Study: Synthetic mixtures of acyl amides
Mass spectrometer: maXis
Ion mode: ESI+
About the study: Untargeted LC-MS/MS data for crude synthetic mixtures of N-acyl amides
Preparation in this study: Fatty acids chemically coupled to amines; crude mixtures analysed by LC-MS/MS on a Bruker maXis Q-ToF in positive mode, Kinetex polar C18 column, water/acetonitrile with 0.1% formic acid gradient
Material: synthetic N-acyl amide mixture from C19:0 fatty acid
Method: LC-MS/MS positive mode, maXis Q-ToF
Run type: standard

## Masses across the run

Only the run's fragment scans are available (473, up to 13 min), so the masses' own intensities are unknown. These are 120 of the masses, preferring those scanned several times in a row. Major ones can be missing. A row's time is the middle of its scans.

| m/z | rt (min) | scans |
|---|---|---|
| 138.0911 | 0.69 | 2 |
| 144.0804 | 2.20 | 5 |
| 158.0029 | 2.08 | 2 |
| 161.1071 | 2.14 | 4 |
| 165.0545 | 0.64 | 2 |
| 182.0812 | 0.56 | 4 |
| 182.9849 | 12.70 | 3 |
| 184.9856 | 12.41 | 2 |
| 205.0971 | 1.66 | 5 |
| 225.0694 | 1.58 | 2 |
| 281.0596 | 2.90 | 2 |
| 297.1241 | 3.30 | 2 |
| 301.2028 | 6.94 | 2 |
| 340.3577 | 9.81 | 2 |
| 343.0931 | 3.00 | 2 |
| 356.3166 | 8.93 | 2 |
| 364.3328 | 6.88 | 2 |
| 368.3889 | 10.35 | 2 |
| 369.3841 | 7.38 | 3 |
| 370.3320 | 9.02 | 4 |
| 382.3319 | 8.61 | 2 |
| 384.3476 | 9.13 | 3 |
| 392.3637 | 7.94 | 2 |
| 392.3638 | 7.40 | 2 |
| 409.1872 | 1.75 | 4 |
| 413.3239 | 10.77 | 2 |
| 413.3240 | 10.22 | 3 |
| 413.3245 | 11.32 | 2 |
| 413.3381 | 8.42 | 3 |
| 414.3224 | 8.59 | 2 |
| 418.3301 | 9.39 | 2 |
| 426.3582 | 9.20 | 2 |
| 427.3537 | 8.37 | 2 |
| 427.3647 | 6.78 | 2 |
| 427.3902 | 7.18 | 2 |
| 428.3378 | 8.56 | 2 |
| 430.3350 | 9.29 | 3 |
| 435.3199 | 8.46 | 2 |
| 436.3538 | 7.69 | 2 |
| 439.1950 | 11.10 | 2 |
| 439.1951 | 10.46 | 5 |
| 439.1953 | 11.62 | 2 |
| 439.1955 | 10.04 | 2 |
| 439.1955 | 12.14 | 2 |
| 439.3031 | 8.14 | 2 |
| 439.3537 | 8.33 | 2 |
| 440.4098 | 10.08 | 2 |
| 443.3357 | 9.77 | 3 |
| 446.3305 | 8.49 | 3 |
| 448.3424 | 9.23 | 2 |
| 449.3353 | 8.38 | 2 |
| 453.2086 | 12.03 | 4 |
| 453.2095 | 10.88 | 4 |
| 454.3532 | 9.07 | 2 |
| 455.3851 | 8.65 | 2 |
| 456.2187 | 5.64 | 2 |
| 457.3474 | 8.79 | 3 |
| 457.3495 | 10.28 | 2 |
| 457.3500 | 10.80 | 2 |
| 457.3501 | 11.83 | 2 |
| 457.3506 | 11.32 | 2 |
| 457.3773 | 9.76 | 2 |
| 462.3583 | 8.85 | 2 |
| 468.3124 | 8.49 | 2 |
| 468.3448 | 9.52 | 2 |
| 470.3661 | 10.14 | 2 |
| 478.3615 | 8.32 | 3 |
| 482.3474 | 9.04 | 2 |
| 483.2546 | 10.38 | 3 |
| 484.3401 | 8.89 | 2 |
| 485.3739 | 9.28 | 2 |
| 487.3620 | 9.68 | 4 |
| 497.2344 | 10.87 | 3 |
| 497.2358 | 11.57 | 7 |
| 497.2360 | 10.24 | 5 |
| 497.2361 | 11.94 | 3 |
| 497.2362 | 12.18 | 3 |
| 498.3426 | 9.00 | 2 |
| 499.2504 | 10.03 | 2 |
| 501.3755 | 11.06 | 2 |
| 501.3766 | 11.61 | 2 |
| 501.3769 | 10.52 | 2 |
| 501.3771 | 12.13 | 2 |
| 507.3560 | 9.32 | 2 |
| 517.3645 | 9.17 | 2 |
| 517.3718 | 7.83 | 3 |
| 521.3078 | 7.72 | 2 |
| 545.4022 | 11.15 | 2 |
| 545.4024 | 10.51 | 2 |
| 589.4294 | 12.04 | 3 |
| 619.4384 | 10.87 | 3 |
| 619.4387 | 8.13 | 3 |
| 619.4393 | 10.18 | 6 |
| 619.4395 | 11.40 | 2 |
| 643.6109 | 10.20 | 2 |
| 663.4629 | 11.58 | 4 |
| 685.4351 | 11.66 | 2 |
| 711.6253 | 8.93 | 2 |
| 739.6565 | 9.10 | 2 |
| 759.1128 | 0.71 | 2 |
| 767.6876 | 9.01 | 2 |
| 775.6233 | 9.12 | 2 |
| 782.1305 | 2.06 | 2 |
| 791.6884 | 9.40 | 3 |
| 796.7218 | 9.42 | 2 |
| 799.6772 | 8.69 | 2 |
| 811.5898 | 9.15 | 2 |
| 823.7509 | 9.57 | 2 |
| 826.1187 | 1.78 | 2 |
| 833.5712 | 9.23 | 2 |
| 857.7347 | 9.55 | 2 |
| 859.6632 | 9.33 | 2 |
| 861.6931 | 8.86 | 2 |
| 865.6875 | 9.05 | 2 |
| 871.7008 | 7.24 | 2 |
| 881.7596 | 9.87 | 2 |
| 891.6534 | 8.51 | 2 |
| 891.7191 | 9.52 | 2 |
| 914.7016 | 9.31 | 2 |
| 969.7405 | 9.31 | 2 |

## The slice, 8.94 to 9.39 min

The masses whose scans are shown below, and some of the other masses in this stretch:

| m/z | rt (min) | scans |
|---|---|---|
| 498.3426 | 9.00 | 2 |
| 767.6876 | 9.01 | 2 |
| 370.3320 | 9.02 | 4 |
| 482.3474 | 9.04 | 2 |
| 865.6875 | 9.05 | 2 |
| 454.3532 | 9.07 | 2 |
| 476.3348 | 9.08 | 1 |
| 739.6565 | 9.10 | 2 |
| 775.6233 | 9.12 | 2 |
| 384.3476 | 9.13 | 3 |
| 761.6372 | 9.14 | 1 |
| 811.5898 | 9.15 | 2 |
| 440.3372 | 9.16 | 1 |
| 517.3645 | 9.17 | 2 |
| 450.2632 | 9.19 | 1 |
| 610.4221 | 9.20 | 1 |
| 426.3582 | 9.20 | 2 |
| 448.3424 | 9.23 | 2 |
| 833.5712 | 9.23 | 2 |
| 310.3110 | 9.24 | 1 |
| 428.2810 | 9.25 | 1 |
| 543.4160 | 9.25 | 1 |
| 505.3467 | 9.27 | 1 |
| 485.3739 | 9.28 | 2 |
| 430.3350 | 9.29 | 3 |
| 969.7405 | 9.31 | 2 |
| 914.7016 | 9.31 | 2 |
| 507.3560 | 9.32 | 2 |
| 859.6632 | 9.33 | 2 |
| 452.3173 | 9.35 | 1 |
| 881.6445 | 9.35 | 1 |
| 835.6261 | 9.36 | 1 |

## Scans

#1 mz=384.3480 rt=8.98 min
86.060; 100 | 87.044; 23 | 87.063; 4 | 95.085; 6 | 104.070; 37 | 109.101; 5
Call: The ion is C23H46NO3+. Class: Fatty Acyls.
Peak assignments: 86.060 C4H8NO+ | 87.044 C4H7O2+ | 95.085 C7H11+ | 104.070 C4H10NO2+ | 109.101 C8H13+

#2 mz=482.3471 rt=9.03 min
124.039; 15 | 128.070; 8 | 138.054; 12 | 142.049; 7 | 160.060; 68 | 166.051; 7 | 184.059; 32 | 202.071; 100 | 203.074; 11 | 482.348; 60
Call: By mass alone: 142.049 C6H8NO3+, 124.039 C6H6NO2+.

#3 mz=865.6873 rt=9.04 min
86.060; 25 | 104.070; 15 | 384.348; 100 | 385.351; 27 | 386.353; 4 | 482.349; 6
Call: By mass alone: 104.070 C4H10NO2+, 86.060 C4H8NO+.

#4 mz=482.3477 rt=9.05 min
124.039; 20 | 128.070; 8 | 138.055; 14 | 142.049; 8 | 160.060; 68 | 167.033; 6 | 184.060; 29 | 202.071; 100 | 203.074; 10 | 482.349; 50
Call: By mass alone: 142.049 C6H8NO3+, 138.055 C7H8NO2+, 124.039 C6H6NO2+.

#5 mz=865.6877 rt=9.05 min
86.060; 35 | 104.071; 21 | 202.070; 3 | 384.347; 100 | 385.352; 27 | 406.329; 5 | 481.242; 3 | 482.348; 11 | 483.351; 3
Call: By mass alone: 104.071 C4H10NO2+, 86.060 C4H8NO+.

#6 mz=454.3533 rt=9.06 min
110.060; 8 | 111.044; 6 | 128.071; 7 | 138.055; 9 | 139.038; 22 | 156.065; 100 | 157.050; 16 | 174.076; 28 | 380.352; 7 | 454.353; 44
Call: Tentative composition C26H48NO5+.
Peak assignments: 110.060 C6H8NO+ | 111.044 C6H7O2+ | 128.071 C6H10NO2+ | 138.055 C7H8NO2+ | 139.038 C7H7O3+ | 156.065 C7H10NO3+ | 157.050 C7H9O4+ | 174.076 C7H12NO4+ | 380.352 C24H46NO2+ loss of C2H2O3 | 454.353 C26H48NO5+ precursor

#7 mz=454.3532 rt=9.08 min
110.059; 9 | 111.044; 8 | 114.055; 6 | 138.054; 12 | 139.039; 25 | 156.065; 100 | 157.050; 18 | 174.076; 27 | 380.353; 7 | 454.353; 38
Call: Tentative composition C26H48NO5+.
Peak assignments: 110.059 C6H8NO+ | 111.044 C6H7O2+ | 114.055 C5H8NO2+ | 138.054 C7H8NO2+ | 139.039 C7H7O3+ | 156.065 C7H10NO3+ | 157.050 C7H9O4+ | 174.076 C7H12NO4+ | 380.353 C24H46NO2+ loss of C2H2O3 | 454.353 C26H48NO5+ precursor

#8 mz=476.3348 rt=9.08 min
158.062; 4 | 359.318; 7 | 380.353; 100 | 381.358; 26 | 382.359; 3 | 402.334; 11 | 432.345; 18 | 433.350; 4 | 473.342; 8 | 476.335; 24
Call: Losses from the precursor: CO2 to 432.345, C2H2O3 to 402.334.

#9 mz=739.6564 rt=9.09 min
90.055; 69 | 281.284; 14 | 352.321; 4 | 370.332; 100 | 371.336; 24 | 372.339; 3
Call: The ion is C44H87N2O6+. Class: Carboxylic acids and derivatives.
Peak assignments: 90.055 C3H8NO2+ | 281.284 C19H37O+ | 352.321 C22H42NO2+ | 370.332 C22H44NO3+

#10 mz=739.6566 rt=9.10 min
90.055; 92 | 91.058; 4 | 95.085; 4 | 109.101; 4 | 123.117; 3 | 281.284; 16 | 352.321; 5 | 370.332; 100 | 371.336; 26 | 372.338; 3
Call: The ion is C44H87N2O6+.
Peak assignments: 90.055 C3H8NO2+ | 95.085 C7H11+ | 281.284 C19H37O+ | 352.321 C22H42NO2+ | 370.332 C22H44NO3+

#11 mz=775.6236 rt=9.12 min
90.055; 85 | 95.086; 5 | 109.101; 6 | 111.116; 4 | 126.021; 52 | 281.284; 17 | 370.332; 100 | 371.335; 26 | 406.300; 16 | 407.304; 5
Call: By mass alone: 109.101 C8H13+, 95.086 C7H11+, 90.055 C3H8NO2+.

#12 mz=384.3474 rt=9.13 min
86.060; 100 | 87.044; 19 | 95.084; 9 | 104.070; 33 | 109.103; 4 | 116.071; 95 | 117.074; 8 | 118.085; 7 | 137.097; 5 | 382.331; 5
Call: The ion is C23H46NO3+.
Peak assignments: 86.060 C4H8NO+ | 87.044 C4H7O2+ | 95.084 C7H11+ | 104.070 C4H10NO2+ | 116.071 C5H10NO2+ | 118.085 C5H12NO2+

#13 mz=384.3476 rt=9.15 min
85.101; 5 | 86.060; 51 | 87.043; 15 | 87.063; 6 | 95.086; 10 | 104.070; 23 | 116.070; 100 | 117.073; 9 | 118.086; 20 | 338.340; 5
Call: The ion is C23H46NO3+.
Peak assignments: 85.101 C6H13+ | 86.060 C4H8NO+ | 87.043 C4H7O2+ | 95.086 C7H11+ | 104.070 C4H10NO2+ | 116.070 C5H10NO2+ | 118.086 C5H12NO2+ | 338.340 C22H44NO+ loss of CH2O2

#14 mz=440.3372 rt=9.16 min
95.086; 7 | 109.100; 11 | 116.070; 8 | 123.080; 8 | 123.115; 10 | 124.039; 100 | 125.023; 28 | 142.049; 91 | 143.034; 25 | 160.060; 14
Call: Tentative composition C25H46NO5+.
Peak assignments: 95.086 C7H11+ | 116.070 C5H10NO2+ | 123.080 C8H11O+ | 124.039 C6H6NO2+ | 125.023 C6H5O3+ | 142.049 C6H8NO3+ | 143.034 C6H7O4+ | 160.060 C6H10NO4+
Structure candidates for C25H42O5 [M+NH4]+, most likely first: octadecyl 3,4,5-trihydroxybenzoate, CCCCCCCCCCCCCCCCCCOC(=O)c1cc(O)c(O)c(O)c1 (0.10) | 16-methylheptadecyl 3,4,5-trihydroxybenzoate, CC(C)CCCCCCCCCCCCCCCOC(=O)c1cc(O)c(O)c(O)c1 (0.04) | something else (0.86)

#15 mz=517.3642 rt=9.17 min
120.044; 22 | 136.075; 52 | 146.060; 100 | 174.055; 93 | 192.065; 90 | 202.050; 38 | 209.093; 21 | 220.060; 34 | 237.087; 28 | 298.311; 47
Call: Likely formula C30H48N2O5 ([M+H]+, ion C30H49N2O5+).
Peak assignments: 120.044 C7H6NO+ | 136.075 C8H10NO+ | 146.060 C9H8NO+ | 174.055 C10H8NO2+ | 192.065 C10H10NO3+ | 202.050 C11H8NO3+ | 209.093 C10H13N2O3+ | 220.060 C11H10NO4+ | 237.087 C11H13N2O4+ | 298.311 C19H40NO+
Structure candidates for C30H48N2O5 [M+H]+, most likely first: CCCCCCCCCCCCCCCCCCC(=O)NC(CC(=O)c1ccccc1NC=O)C(=O)O (in silico) (0.19) | something else (0.81)

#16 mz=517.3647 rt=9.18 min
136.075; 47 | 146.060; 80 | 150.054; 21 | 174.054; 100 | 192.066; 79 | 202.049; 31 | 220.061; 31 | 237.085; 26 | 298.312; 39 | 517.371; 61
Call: No confident match or formula.

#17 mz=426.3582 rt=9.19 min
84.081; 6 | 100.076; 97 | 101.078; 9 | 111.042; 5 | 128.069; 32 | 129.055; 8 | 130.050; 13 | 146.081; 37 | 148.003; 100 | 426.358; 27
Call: Tentative composition C25H48NO4+.
Peak assignments: 84.081 C5H10N+ | 100.076 C5H10NO+ | 130.050 C5H8NO3+ | 146.081 C6H12NO3+ | 426.358 C25H48NO4+ precursor

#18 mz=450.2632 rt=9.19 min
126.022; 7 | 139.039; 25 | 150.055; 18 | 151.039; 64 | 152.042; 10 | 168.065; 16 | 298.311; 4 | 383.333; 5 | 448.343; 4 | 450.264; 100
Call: By mass alone: 168.065 C8H10NO3+, 139.039 C7H7O3+.

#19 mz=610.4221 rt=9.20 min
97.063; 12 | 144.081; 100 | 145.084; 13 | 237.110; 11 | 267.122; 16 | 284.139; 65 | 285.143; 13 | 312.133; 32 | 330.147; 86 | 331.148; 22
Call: Tentative composition C36H56N3O5+.
Peak assignments: 144.081 C10H10N+ | 267.122 C14H19O5+ | 284.139 C16H18N3O2+ | 312.133 C17H18N3O3+ | 330.147 C22H20NO2+

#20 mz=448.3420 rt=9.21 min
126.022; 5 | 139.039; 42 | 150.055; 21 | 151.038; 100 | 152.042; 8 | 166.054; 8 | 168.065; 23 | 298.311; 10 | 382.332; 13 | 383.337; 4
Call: By mass alone: 168.065 C8H10NO3+, 139.039 C7H7O3+.

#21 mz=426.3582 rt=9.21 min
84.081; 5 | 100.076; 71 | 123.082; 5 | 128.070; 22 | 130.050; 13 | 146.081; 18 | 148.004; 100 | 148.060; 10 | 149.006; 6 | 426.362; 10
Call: Tentative composition C25H48NO4+.
Peak assignments: 84.081 C5H10N+ | 100.076 C5H10NO+ | 128.070 C6H10NO2+ | 130.050 C5H8NO3+ | 146.081 C6H12NO3+ | 148.060 C5H10NO4+

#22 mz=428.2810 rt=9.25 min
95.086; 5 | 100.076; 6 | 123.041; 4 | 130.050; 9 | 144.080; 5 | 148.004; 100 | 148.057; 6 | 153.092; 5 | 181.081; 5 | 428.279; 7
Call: By mass alone: 130.050 C5H8NO3+, 100.076 C5H10NO+, 95.086 C7H11+.

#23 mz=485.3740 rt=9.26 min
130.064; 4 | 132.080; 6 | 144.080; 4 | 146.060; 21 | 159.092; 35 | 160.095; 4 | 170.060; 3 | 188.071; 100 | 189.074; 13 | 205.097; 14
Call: Level 2: C30H48N2O3 | [M+H]+ | CCCCCCCCCCCCCCCCCCC(=O)NC(Cc1c[nH]c2ccccc12)C(=O)O Chain, branch and double-bond positions are not determined.
Peak assignments: 130.064 C9H8N+ | 132.080 C9H10N+ | 144.080 C10H10N+ | 146.060 C9H8NO+ | 159.092 C10H11N2+ | 170.060 C11H8NO+ | 188.071 C11H10NO2+ | 205.097 C11H13N2O2+

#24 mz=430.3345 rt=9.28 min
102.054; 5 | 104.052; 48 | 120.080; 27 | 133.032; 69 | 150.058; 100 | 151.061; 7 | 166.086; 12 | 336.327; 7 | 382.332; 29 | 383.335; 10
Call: The ion is C24H48NO3S+.
Peak assignments: 102.054 C4H8NO2+ | 104.052 C4H10NS+ | 120.080 C8H10N+ | 133.032 C5H9O2S+ | 150.058 C5H12NO2S+ | 166.086 C9H12NO2+ | 336.327 C22H42NO+ loss of C2H6O2S | 382.332 C23H44NO3+ loss of CH4S

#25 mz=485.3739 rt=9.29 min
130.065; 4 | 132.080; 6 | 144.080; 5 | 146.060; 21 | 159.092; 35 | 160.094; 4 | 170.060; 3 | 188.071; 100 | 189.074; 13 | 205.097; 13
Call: Level 2: C30H48N2O3 | [M+H]+ | C(CCCCCCCCCCCCCCCCC)C(=O)NC(Cc1c[nH]c2ccccc12)C(=O)O Branching and double-bond position are not determined by this spectrum.
Peak assignments: 130.065 C9H8N+ | 132.080 C9H10N+ | 144.080 C10H10N+ | 146.060 C9H8NO+ | 159.092 C10H11N2+ | 170.060 C11H8NO+ | 188.071 C11H10NO2+ | 205.097 C11H13N2O2+

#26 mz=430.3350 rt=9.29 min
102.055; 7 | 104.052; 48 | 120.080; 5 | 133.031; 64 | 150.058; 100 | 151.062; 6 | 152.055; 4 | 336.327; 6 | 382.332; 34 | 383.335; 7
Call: The ion is C24H48NO3S+.
Peak assignments: 102.055 C4H8NO2+ | 104.052 C4H10NS+ | 120.080 C8H10N+ | 133.031 C5H9O2S+ | 150.058 C5H12NO2S+ | 336.327 C22H42NO+ loss of C2H6O2S | 382.332 C23H44NO3+ loss of CH4S

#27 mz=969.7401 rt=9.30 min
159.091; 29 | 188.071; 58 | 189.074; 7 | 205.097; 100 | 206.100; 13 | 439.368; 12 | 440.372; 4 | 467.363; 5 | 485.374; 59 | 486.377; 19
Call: Elutes with scan 23, and the two masses fit one molecule, C30H48N2O3, as [M+H]+ there and [2M+H]+ here. That would make the ion C60H97N4O6+.
Peak assignments: 159.091 C10H11N2+ | 188.071 C11H10NO2+ | 205.097 C11H13N2O2+ | 439.368 C29H47N2O+ | 467.363 C30H47N2O2+ | 485.374 C30H49N2O3+

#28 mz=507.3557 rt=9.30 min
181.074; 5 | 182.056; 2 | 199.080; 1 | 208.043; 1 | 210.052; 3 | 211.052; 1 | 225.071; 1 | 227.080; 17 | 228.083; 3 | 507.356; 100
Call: Elutes with scan 23, and the two masses fit one molecule, C30H48N2O3, as [M+H]+ there and [M+Na]+ here. So this ion is probably C30H48N2NaO3+.
Peak assignments: 181.074 C10H10N2Na+ | 182.056 C10H9NNaO+ | 210.052 C11H9NNaO2+ | 227.080 C13H11N2O2+ | 507.356 C30H48N2NaO3+ precursor

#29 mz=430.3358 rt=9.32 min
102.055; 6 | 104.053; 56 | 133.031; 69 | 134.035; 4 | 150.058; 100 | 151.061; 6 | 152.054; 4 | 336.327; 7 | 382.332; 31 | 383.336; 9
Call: The ion is C24H48NO3S+.
Peak assignments: 102.055 C4H8NO2+ | 104.053 C4H10NS+ | 133.031 C5H9O2S+ | 150.058 C5H12NO2S+ | 336.327 C22H42NO+ loss of C2H6O2S | 382.332 C23H44NO3+ loss of CH4S

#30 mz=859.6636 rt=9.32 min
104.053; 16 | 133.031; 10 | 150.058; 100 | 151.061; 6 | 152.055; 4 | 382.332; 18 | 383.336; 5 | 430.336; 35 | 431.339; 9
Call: Likely formula C24H47NO3S ([2M+H]+, ion C48H95N2O6S2+). Class: Carboxylic acids and derivatives. Another ion of the same compound would help confirm this.
Peak assignments: 104.053 C4H10NS+ | 133.031 C5H9O2S+ | 150.058 C5H12NO2S+ | 382.332 C23H44NO3+ | 430.336 C24H48NO3S+

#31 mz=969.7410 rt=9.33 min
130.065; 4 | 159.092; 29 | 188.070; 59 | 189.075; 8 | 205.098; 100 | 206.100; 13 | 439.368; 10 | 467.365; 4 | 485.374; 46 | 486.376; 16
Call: Comes out with scan 23, and the two masses fit one molecule, C30H48N2O3, as [M+H]+ there and [2M+H]+ here. That would make the ion C60H97N4O6+.
Peak assignments: 130.065 C9H8N+ | 159.092 C10H11N2+ | 188.070 C11H10NO2+ | 205.098 C11H13N2O2+ | 439.368 C29H47N2O+ | 485.374 C30H49N2O3+

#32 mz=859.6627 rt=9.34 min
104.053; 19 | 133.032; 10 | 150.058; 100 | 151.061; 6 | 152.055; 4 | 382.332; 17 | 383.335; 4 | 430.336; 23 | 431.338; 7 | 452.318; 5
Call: Likely formula C24H47NO3S ([2M+H]+, ion C48H95N2O6S2+). Class: Carboxylic acids and derivatives. Another ion of the same compound would help confirm this.
Peak assignments: 104.053 C4H10NS+ | 133.032 C5H9O2S+ | 150.058 C5H12NO2S+ | 382.332 C23H44NO3+ | 452.318 C26H46NO3S+

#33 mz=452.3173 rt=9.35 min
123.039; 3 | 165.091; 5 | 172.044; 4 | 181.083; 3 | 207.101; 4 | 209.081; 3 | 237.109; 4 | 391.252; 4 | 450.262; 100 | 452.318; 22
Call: Appears at about the same time as scan 30, and together they fit one molecule, C24H47NO3S, as [2M+H]+ there and [M+Na]+ here. So this ion is probably C24H47NNaO3S+.

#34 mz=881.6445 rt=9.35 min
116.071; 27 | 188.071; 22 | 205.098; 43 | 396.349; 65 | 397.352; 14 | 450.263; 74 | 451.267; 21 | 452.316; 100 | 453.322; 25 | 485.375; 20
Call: Appears at about the same time as scan 30, and the two masses fit one molecule, C24H47NO3S, as [2M+H]+ there and [2M+Na]+ here. That would make the ion C48H94N2NaO6S2+.
Peak assignments: 116.071 C5H10NO2+

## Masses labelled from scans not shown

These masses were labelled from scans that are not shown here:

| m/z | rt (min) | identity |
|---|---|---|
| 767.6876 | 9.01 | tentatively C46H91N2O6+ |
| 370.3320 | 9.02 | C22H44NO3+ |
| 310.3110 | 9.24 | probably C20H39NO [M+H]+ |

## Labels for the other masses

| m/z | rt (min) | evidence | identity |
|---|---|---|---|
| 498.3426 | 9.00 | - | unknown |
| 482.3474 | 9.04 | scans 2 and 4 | unknown |
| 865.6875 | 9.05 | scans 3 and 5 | unknown |
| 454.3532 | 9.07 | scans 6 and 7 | tentatively C26H48NO5+ |
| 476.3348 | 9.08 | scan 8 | unknown |
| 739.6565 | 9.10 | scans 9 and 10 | C44H87N2O6+ |
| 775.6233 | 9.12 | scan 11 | unknown |
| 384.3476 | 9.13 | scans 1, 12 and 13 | C23H46NO3+ |
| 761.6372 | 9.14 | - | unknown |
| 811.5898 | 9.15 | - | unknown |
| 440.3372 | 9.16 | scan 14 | tentatively C25H46NO5+ |
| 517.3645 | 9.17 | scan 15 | probably C30H48N2O5 [M+H]+ |
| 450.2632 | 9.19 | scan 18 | unknown |
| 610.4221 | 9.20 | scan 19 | tentatively C36H56N3O5+ |
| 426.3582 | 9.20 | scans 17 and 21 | tentatively C25H48NO4+ |
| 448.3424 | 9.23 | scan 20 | unknown |
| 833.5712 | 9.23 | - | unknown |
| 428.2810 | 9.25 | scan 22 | unknown |
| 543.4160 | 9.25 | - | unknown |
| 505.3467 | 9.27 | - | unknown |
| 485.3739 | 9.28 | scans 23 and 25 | putatively CCCCCCCCCCCCCCCCCCC(=O)NC(Cc1c[nH]c2ccccc12)C(=O)O or an isomer, C30H48N2O3 [M+H]+ |
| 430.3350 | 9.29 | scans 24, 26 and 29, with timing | probably [M+H]+ of the molecule that gives 859.6632 (C24H47NO3S) |
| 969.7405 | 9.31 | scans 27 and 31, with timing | probably [2M+H]+ of the molecule that gives 485.3739 (C30H48N2O3) |
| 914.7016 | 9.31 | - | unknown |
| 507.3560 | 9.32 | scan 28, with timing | probably [M+Na]+ of the molecule that gives 485.3739 (C30H48N2O3) |
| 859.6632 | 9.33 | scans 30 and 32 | probably C24H47NO3S [2M+H]+ |
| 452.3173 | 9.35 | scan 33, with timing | probably [M+Na]+ of the molecule that gives 859.6632 (C24H47NO3S) |
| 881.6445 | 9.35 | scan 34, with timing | probably [2M+Na]+ of the molecule that gives 859.6632 (C24H47NO3S) |
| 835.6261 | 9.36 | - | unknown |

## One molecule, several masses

- At 9.28 min, 3 masses probably come from one molecule, putatively CCCCCCCCCCCCCCCCCCC(=O)NC(Cc1c[nH]c2ccccc12)C(=O)O or an isomer (C30H48N2O3): 485.3739 [M+H]+, 507.3560 [M+Na]+ and 969.7405 [2M+H]+.
- At 9.33 min, 4 masses probably come from one molecule, C24H47NO3S: 859.6632 [2M+H]+, 430.3350 [M+H]+, 452.3173 [M+Na]+ and 881.6445 [2M+Na]+.